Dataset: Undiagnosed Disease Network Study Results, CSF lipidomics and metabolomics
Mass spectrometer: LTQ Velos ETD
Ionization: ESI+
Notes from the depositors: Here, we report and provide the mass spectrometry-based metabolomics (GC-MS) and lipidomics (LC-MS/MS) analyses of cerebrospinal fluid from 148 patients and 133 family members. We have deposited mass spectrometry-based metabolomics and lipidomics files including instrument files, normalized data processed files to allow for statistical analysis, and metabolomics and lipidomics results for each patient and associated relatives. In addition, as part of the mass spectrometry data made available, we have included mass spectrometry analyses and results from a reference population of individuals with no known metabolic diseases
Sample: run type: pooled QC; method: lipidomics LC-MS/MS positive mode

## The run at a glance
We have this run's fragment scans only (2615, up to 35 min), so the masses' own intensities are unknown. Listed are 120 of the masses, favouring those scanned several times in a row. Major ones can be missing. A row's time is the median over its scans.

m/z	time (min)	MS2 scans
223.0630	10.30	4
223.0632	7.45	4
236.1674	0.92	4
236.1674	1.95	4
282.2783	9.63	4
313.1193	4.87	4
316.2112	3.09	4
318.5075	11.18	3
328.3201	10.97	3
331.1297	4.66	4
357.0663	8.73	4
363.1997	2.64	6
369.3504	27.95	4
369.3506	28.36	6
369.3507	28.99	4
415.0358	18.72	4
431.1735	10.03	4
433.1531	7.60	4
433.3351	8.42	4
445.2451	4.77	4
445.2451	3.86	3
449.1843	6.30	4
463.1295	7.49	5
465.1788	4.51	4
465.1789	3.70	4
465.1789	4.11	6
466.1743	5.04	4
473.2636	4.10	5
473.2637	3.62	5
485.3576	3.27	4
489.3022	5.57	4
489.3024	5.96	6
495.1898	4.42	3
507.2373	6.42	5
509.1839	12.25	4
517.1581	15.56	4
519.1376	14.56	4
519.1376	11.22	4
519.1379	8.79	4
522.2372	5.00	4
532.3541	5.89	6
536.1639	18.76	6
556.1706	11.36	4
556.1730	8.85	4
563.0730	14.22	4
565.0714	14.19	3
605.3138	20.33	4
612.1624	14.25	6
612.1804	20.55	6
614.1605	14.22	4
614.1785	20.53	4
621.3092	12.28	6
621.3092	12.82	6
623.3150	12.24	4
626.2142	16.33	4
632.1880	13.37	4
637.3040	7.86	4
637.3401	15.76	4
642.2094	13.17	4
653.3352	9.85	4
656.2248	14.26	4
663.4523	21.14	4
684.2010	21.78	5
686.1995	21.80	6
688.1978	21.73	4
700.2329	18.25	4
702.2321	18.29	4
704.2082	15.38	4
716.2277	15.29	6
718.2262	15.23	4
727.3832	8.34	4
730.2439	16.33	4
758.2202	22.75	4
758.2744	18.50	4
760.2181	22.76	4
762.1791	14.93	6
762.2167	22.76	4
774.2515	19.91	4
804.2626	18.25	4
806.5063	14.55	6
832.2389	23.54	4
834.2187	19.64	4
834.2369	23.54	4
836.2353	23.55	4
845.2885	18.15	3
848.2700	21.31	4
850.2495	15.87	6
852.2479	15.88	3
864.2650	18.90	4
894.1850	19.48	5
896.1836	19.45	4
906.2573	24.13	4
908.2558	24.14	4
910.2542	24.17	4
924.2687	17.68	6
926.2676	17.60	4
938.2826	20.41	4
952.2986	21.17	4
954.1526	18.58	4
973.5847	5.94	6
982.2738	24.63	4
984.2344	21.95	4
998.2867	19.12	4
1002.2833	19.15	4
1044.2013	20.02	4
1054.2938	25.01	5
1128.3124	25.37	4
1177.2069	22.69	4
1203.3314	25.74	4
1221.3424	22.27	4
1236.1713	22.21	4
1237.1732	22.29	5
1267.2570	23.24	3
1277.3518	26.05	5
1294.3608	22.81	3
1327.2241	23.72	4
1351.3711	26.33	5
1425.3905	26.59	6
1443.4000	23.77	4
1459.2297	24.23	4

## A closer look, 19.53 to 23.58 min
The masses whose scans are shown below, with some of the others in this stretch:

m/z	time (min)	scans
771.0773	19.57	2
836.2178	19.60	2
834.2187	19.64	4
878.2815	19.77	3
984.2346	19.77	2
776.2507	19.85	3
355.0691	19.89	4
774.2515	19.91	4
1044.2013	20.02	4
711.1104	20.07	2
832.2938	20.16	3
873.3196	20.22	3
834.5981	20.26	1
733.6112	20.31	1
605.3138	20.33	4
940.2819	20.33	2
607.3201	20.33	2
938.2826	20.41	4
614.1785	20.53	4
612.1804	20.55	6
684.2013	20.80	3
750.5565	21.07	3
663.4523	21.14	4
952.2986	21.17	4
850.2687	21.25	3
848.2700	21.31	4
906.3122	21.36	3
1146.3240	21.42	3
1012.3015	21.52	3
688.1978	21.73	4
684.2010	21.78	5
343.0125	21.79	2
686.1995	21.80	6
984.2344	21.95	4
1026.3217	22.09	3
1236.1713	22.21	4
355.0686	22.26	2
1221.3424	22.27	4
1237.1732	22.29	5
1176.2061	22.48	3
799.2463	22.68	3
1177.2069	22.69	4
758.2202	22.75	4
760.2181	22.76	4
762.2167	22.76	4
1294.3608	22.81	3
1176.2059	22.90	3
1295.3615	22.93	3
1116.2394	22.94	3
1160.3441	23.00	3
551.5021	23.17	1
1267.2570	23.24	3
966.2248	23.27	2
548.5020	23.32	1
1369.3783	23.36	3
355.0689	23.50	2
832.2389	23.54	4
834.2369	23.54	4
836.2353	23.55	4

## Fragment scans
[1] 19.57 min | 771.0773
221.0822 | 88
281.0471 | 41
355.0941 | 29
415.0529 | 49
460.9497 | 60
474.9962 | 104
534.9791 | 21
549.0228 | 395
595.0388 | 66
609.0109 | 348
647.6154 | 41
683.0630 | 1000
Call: Likely siloxane background ion. A better scan would help confirm this.

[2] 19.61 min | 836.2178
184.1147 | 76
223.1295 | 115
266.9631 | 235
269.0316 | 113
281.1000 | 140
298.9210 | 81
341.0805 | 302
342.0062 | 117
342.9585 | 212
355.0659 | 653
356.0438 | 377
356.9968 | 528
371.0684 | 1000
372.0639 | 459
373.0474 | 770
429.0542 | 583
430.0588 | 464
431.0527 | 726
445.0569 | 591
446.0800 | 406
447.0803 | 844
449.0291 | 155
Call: Likely siloxane background ion. A better scan would help confirm this.

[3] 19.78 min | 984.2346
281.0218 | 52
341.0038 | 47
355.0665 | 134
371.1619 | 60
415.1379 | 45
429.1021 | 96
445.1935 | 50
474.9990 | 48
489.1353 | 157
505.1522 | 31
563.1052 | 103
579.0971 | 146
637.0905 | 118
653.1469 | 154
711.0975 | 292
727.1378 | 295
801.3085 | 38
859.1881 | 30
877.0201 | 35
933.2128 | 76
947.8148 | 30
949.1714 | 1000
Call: Likely siloxane background ion. A better scan would help confirm this.

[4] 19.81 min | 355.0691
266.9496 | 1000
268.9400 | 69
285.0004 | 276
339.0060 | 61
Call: Likely siloxane background ion. A better scan would help confirm this.

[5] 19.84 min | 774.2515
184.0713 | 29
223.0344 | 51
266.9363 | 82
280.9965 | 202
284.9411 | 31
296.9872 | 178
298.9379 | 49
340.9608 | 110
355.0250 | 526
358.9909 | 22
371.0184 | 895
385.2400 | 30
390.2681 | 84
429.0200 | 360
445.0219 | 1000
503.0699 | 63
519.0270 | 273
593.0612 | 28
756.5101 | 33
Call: Likely siloxane background ion. A better scan would help confirm this.

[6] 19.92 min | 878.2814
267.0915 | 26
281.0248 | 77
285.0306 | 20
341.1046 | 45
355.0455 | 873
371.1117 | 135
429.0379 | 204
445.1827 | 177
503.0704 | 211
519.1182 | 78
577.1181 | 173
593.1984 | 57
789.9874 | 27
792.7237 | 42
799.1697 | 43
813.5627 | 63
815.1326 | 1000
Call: Likely siloxane background ion. A better scan would help confirm this.

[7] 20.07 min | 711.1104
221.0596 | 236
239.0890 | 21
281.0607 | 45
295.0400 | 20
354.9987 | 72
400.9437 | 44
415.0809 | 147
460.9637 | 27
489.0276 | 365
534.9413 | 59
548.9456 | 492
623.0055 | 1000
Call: Likely siloxane background ion. A better scan would help confirm this.

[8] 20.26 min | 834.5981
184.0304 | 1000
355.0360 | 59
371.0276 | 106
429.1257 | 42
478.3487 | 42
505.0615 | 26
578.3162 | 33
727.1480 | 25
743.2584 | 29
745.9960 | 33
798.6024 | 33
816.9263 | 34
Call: Probably PC 40:6, C48H84NO8P, as [M+H]+. A better scan would help confirm this.

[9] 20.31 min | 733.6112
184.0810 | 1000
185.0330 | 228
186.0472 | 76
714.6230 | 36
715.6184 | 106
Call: Best ion formula, uncertain: C42H86O7P+. A better scan would help confirm this. Much of the strong signal is not assigned to this ion.

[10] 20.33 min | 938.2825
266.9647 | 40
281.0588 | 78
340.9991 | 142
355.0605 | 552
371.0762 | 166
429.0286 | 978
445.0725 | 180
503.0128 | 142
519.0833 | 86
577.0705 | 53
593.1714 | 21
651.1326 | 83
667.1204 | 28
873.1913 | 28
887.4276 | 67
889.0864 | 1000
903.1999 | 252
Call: Likely siloxane background ion. A better scan would help confirm this.

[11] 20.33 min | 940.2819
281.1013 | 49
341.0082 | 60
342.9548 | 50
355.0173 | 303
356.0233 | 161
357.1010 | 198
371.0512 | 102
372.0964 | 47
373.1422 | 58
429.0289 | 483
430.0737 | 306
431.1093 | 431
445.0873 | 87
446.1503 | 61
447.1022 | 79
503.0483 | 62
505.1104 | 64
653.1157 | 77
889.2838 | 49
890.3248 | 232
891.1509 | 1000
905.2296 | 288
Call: Likely siloxane background ion. A better scan would help confirm this.

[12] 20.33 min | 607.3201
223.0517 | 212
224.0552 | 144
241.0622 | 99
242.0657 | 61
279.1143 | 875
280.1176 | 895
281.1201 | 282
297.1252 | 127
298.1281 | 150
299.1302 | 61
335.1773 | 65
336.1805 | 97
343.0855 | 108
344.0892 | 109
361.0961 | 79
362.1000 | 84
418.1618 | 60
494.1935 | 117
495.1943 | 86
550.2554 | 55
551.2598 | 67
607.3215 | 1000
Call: Best ion formula, uncertain: C33H51O6P2+. The selected precursor is its M+2 isotope peak.

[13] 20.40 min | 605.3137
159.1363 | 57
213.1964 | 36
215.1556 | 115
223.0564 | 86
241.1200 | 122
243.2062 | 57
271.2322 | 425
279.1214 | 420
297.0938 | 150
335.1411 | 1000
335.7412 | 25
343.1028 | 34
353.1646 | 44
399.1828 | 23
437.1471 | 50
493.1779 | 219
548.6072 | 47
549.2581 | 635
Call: The ion is C33H51O6P2+. A better scan would help confirm this.

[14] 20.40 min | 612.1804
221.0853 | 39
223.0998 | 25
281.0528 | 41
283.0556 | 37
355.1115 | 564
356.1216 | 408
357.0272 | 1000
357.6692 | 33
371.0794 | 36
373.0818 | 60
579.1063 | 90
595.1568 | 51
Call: Likely siloxane background ion. A better scan would help confirm this.

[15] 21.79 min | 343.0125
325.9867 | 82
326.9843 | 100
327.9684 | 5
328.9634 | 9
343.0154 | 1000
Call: Likely inorganic or metal-containing ion.

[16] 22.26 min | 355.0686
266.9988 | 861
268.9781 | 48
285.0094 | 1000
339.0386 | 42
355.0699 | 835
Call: Likely siloxane background ion.

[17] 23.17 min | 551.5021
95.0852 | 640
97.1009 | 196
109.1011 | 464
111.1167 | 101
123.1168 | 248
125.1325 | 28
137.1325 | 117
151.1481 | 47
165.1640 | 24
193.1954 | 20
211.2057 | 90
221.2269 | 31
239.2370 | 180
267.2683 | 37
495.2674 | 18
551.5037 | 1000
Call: The ion is C35H67O4+. Likely class: Glycerolipids.
Fragment ions:
- 551.5037 = C35H67O4+ (precursor)
- 267.2683 = C18H35O+
- 239.2370 = C16H31O+
- 221.2269 = C16H29+
- 211.2057 = C14H27O+
- 151.1481 = C11H19+
- 137.1325 = C10H17+
- 125.1325 = C9H17+
- 123.1168 = C9H15+
- 111.1167 = C8H15+
- 109.1011 = C8H13+
- 97.1009 = C7H13+
- 95.0852 = C7H11+

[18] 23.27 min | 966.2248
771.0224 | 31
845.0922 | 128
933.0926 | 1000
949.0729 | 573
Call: Likely siloxane background ion. A better scan would help confirm this.

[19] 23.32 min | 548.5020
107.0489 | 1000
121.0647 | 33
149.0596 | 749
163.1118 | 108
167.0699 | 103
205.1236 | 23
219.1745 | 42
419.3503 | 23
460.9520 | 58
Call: Likely Irganox 1076, CCCCCCCCCCCCCCCCCCOC(=O)CCc1cc(C(C)(C)C)c(O)c(C(C)(C)C)c1 or a close isomer (C35H62O3, [M+NH4]+). Likely class: Fatty Acyls.
Fragment ions:
- 219.1745 = C15H23O+
- 167.0699 = C9H11O3+
- 163.1118 = C11H15O+
- 149.0596 = C9H9O2+
- 107.0489 = C7H7O+

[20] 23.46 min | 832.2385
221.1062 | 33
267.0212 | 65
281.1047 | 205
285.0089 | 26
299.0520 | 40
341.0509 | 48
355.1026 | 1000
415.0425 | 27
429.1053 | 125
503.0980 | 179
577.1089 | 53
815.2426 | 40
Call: Likely siloxane background ion. A better scan would help confirm this.

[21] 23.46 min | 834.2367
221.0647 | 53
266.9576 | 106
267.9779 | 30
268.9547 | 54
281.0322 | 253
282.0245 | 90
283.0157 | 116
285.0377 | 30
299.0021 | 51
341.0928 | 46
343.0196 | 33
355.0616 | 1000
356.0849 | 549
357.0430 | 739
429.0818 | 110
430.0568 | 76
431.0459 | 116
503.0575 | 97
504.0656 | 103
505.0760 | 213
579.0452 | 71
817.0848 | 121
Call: Likely siloxane background ion. A better scan would help confirm this.

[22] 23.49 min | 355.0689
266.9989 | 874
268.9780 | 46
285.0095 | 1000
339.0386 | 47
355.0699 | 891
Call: Likely siloxane background ion.

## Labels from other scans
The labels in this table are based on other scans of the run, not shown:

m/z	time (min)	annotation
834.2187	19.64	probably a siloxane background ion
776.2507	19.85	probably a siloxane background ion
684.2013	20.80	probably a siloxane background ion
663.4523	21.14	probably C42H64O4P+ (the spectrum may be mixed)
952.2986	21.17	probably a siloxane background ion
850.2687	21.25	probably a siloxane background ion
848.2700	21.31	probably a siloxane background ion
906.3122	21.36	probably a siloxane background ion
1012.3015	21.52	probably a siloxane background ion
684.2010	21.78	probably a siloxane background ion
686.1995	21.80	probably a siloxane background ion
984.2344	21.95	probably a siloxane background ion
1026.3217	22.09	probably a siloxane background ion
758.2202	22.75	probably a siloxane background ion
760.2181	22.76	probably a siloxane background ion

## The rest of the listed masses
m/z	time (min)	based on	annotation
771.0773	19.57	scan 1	probably a siloxane background ion
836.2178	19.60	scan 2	probably a siloxane background ion
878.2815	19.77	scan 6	probably a siloxane background ion
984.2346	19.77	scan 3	probably a siloxane background ion
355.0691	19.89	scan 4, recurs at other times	probably a siloxane background ion (perhaps background, or a peak's tail)
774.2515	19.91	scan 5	probably a siloxane background ion
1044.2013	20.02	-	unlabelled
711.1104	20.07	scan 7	probably a siloxane background ion
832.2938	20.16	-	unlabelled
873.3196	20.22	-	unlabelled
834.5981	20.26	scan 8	likely PC 40:6, C48H84NO8P [M+H]+
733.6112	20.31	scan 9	tentatively C42H86O7P+ (the spectrum may be mixed)
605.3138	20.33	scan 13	probably C33H51O6P2+
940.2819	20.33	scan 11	probably a siloxane background ion
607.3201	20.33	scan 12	perhaps an isotope peak of C33H51O6P2+
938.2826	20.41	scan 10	probably a siloxane background ion
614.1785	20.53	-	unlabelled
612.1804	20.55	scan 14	probably a siloxane background ion
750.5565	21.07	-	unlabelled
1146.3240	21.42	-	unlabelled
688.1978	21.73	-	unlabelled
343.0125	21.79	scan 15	probably an inorganic or metal-containing ion
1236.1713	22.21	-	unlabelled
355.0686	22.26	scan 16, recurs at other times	probably a siloxane background ion (perhaps background, or a peak's tail)
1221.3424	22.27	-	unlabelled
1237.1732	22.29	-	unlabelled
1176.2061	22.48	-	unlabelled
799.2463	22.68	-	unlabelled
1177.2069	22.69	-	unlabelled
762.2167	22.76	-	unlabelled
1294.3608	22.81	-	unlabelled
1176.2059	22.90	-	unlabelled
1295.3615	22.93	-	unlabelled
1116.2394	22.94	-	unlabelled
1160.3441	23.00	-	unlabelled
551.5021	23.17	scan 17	C35H67O4+
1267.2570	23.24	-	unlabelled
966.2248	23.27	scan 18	probably a siloxane background ion
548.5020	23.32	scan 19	likely Irganox 1076 or an isomer, C35H62O3 [M+NH4]+, usually a lab contaminant
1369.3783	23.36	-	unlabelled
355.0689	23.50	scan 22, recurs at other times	probably a siloxane background ion (perhaps background, or a peak's tail)
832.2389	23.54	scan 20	probably a siloxane background ion
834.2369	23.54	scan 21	probably a siloxane background ion
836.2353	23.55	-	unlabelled